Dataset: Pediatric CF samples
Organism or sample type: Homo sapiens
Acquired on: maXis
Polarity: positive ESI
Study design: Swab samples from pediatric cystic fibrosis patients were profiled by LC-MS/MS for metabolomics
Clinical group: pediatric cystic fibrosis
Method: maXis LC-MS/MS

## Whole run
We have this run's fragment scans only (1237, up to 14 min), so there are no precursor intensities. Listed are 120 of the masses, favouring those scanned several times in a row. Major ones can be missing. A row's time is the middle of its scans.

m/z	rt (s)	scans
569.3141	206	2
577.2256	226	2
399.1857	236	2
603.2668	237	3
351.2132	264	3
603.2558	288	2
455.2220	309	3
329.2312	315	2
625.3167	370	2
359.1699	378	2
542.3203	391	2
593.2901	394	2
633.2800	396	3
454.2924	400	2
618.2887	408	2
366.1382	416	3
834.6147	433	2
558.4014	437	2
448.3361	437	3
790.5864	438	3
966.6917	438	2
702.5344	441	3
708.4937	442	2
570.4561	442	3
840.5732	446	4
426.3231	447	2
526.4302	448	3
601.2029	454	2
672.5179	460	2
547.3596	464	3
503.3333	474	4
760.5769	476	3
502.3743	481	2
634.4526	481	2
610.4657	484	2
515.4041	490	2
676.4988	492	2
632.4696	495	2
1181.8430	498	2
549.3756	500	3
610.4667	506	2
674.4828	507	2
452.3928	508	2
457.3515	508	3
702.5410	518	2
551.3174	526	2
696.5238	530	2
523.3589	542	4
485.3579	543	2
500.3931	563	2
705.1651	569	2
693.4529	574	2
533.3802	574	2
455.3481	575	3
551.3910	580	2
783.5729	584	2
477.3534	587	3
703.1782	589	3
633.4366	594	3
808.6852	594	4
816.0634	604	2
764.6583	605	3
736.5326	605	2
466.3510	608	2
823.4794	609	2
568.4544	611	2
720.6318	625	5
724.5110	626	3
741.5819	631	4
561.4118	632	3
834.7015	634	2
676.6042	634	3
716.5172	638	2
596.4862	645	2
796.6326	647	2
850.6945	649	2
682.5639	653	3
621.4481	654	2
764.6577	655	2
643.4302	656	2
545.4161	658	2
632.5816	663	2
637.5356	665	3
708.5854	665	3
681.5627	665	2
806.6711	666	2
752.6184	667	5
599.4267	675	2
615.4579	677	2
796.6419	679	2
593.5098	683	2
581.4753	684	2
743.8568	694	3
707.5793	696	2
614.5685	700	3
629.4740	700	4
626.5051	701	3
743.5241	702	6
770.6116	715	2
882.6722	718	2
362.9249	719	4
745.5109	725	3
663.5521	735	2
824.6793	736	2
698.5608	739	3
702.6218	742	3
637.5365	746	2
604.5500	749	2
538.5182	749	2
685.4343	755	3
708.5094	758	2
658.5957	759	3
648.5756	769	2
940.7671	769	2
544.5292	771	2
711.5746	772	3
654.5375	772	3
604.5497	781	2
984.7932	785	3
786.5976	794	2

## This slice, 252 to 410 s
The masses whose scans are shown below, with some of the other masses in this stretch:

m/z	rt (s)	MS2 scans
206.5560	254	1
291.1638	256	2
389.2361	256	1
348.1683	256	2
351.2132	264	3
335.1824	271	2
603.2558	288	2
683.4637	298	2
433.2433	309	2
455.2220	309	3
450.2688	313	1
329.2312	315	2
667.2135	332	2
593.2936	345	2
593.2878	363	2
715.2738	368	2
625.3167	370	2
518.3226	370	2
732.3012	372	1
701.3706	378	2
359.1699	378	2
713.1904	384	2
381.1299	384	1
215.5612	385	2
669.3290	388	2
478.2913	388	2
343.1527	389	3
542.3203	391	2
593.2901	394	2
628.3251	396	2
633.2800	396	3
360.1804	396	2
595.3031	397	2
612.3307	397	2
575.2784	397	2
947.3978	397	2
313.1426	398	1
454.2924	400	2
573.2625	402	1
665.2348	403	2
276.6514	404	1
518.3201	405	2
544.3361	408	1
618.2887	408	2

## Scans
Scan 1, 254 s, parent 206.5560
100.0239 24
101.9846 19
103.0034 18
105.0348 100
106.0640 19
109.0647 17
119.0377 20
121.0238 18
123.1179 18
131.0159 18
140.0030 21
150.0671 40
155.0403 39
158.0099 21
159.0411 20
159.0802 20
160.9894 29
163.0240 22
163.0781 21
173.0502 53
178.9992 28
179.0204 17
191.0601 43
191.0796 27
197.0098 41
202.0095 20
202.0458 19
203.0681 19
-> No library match. Formula: undetermined.

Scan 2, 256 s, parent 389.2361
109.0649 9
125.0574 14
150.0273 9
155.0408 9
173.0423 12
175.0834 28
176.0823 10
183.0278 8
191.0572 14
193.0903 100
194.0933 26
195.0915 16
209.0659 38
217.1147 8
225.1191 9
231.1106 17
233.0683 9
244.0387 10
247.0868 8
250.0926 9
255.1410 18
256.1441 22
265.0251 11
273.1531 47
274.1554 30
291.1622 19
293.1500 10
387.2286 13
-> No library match. Formula: undetermined. Low-mass fragments fit 109.0649 C7H9O+.

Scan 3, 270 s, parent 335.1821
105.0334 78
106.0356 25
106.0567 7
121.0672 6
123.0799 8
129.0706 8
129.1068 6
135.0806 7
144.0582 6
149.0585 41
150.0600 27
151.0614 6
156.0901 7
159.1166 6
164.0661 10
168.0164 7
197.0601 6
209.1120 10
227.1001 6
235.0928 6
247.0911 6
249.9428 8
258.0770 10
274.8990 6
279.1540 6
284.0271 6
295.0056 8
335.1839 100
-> Best ion formula, uncertain: C17H28NaO5+. Another ion of the same compound would help confirm this.
Peak formulas, by exact mass: 335.1839 C17H28NaO5+ (precursor) | 235.0928 C11H16NaO4+ | 159.1166 C12H15+ | 149.0585 C9H9O2+ | 135.0806 C9H11O+ | 123.0799 C8H11O+ | 105.0334 C7H5O+

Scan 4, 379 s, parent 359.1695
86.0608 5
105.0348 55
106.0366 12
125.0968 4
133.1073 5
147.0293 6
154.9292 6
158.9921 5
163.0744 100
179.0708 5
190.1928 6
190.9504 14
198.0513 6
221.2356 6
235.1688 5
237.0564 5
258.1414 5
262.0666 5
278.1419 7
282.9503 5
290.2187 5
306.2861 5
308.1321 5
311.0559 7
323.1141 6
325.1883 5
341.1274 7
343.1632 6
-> Ion C18H23N4O4+, likely [M+H]+ of C18H22N4O4; structure open. This scan alone may not settle the call.
Peak formulas, by exact mass: 235.1688 C15H23O2+ | 198.0513 C7H8N3O4+ | 163.0744 C10H11O2+ | 133.1073 C4H13N4O+ | 86.0608 C4H8NO+

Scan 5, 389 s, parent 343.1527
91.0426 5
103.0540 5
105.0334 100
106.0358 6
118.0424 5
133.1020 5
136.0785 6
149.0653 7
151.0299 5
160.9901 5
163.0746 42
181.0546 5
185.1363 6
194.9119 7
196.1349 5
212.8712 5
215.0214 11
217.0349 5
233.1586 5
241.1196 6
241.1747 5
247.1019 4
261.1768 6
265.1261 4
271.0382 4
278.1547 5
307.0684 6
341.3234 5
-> Likely Di(propylene glycol) dibenzoate, CC(COCC(C)OC(=O)c1ccccc1)OC(=O)c1ccccc1 or a close isomer (C20H22O5, [M+H]+). Likely class: Benzene and substituted derivatives.
Peak formulas, by exact mass: 163.0746 C10H11O2+ | 105.0334 C7H5O+ | 103.0540 C8H7+
Structure candidates for C20H22O5 [M+H]+, most likely first: Di(propylene glycol) dibenzoate, CC(COCC(C)OC(=O)c1ccccc1)OC(=O)c1ccccc1, p=0.43 | 3-(2-benzoyloxypropoxy)propyl benzoate, CC(COCCCOC(=O)c1ccccc1)OC(=O)c1ccccc1, p=0.14 | 2-(2-benzoyloxypropoxy)propyl benzoate, CC(COC(=O)c1ccccc1)OCC(C)OC(=O)c1ccccc1, p=0.09 | not listed, p=0.34

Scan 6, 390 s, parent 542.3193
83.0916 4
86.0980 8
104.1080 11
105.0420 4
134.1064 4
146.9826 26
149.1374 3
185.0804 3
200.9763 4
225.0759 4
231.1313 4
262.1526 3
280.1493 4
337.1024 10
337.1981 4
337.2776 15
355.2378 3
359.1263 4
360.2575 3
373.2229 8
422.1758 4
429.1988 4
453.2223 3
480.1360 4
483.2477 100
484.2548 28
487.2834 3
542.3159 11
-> A weak lead: LPC 18:2, C26H50NO7P, [M+Na]+.
Peak formulas, by exact mass: 542.3159 C26H50NNaO7P+ (precursor) | 483.2477 C23H41NaO7P+ loss of C3H9N | 429.1988 C19H35NaO7P+

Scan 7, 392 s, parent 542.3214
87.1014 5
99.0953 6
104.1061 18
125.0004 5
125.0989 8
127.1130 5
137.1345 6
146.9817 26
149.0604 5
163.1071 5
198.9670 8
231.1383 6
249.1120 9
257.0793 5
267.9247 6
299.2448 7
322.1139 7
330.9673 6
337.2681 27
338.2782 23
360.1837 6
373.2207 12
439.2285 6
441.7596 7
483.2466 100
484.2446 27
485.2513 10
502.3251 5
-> Best ion formula, uncertain: C28H49NO7P+.

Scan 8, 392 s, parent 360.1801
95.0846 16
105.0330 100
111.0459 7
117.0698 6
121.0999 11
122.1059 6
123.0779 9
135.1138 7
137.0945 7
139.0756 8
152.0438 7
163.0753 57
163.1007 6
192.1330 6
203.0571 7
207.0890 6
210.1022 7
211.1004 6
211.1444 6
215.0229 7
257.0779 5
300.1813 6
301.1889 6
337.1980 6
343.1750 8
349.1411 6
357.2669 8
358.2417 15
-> Best ion formula, uncertain: C20H26NO5+.
Peak formulas, by exact mass: 163.0753 C10H11O2+ | 139.0756 C8H11O2+ | 121.0999 C9H13+ | 117.0698 C9H9+ | 105.0330 C7H5O+ | 95.0846 C7H11+

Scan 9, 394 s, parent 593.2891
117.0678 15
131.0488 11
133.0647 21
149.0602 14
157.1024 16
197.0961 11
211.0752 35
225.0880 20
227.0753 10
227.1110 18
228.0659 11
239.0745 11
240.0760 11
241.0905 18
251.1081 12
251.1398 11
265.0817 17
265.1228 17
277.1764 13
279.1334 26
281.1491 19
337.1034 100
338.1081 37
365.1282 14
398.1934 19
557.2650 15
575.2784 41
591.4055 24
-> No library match. Formula: undetermined. Neutral losses: H2O to 575.2784.

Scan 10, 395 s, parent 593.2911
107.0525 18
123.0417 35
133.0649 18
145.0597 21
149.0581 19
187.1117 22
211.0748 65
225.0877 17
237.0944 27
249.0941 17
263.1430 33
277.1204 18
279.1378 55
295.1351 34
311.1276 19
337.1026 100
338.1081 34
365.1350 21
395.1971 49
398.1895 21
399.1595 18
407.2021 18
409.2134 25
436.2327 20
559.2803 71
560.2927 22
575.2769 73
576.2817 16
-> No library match. Formula: undetermined. Low-mass fragments fit 145.0597 C5H9N2O3+.

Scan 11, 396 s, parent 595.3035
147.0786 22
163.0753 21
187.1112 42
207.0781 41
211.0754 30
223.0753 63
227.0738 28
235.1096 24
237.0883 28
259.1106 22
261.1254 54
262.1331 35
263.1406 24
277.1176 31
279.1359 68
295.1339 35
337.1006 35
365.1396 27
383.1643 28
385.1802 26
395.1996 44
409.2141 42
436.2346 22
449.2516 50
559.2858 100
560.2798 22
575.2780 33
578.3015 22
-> Ion C38H43O6+, likely [M+H]+ of C38H42O6; structure open.

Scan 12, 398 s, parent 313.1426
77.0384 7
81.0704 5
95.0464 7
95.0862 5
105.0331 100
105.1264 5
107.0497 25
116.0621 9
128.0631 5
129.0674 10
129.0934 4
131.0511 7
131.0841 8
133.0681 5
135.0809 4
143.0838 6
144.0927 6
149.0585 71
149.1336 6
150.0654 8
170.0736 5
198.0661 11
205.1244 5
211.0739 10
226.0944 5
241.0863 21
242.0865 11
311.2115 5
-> Ion C19H21O4+, likely [M+H]+ of C19H20O4; structure open.
Peak formulas, by exact mass: 241.0863 C15H13O3+ loss of C4H8O | 211.0739 C14H11O2+ | 198.0661 C13H10O2+• | 149.0585 C9H9O2+ | 135.0809 C9H11O+ | 107.0497 C7H7O+ | 105.0331 C7H5O+ | 95.0862 C7H11+ | 81.0704 C6H9+ | 77.0384 C6H5+

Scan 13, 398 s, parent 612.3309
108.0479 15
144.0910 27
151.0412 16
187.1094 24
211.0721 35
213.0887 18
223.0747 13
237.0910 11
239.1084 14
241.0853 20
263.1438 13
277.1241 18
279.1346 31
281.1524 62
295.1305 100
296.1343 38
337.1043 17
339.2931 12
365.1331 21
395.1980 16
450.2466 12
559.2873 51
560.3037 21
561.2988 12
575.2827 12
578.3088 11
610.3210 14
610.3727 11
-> Elutes with scan 11, and the two masses fit one molecule, C38H42O6, as [M+H]+ there and [M+NH4]+ here. That would make the ion C38H46NO6+.

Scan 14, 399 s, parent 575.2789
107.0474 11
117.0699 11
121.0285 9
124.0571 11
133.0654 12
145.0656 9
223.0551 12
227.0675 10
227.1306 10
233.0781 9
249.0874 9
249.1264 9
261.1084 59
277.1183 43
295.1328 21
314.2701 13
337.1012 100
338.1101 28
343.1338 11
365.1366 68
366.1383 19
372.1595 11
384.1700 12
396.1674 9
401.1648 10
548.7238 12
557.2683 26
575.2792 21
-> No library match. Formula: undetermined. Neutral losses: H2O to 557.2683. Low-mass fragments fit 117.0699 C9H9+.

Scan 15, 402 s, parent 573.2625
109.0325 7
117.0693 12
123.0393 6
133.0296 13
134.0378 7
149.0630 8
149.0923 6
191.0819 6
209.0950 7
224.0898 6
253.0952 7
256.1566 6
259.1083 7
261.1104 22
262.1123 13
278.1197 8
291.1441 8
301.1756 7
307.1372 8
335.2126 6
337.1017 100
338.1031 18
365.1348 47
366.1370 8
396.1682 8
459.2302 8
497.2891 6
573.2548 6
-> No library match. Formula: undetermined. Low-mass fragments fit 117.0693 C9H9+.

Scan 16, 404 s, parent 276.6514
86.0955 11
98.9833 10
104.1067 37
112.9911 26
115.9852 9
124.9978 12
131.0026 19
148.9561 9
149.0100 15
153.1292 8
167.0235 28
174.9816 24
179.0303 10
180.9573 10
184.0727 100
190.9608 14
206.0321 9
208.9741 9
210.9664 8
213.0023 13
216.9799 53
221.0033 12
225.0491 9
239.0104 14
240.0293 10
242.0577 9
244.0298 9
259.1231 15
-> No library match. Formula: undetermined.

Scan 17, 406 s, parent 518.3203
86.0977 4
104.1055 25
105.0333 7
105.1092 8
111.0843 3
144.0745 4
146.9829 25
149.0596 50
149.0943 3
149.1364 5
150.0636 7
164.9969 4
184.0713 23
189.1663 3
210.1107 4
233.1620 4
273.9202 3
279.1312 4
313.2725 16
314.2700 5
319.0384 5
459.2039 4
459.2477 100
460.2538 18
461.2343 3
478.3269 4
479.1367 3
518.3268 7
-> Likely the lipid LPC 16:0 (C24H50NO7P, [M+Na]+).
Peak formulas, by exact mass: 459.2477 C21H41NaO7P+ loss of C3H9N | 313.2725 C19H37O3+ | 149.0596 C9H9O2+ | 146.9829 C4H4O4P+ | 105.0333 C7H5O+

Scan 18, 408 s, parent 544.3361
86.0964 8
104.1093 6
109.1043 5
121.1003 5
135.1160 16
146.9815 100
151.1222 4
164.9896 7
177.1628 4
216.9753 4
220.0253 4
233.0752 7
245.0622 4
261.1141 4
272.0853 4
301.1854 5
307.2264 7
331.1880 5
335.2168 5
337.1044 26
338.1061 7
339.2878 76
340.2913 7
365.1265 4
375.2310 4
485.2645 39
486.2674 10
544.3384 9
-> Ion C26H52NNaO7P+, likely [M+Na]+ of C26H52NO7P; structure open. Likely class: Glycerophospholipids.
Peak formulas, by exact mass: 544.3384 C26H52NNaO7P+ (precursor) | 485.2645 C23H43NaO7P+ loss of C3H9N | 339.2878 C21H39O3+ | 335.2168 C18H32NaO4+ | 331.1880 C13H32O7P+ | 307.2264 C19H31O3+ | 177.1628 C13H21+ | 146.9815 C2H5NaO4P+ | 135.1160 C10H15+ | 121.1003 C9H13+ | 86.0964 C5H12N+

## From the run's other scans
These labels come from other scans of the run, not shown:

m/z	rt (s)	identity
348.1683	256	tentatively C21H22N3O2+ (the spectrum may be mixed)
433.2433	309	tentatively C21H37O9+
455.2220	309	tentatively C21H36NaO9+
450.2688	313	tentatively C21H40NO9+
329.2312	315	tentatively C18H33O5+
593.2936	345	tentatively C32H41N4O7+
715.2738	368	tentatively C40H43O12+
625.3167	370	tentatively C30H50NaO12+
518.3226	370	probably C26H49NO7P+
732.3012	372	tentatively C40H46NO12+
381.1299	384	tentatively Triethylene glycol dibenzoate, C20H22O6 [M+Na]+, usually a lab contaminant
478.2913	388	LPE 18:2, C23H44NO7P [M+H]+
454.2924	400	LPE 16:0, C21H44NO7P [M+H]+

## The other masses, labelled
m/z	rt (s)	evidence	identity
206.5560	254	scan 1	not assigned
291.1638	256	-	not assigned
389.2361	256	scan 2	not assigned
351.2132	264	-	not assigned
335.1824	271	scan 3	tentatively C17H28NaO5+
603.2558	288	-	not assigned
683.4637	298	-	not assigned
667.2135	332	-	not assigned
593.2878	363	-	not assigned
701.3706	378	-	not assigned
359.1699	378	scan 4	probably C18H22N4O4 [M+H]+
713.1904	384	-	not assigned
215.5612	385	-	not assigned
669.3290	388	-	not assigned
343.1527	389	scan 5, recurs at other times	likely Di(propylene glycol) dibenzoate or an isomer, C20H22O5 [M+H]+, usually a lab contaminant (perhaps background, or a peak's tail)
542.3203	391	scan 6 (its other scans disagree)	tentatively LPC 18:2, C26H50NO7P [M+Na]+
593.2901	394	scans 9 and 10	not assigned
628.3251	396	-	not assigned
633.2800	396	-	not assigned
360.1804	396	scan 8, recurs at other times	tentatively C20H26NO5+ (perhaps background, or a peak's tail)
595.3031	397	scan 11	probably C38H42O6 [M+H]+
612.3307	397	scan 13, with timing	probably [M+NH4]+ of the molecule that gives 595.3031 (C38H42O6)
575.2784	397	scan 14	not assigned
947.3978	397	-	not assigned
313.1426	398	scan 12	probably C19H20O4 [M+H]+
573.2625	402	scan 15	not assigned
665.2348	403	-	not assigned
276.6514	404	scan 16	not assigned
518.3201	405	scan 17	likely LPC 16:0, C24H50NO7P [M+Na]+
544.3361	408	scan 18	probably C26H52NO7P [M+Na]+
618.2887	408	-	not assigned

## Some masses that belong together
- At 397 s, 2 masses probably come from one molecule, C38H42O6: 595.3031 [M+H]+ and 612.3307 [M+NH4]+.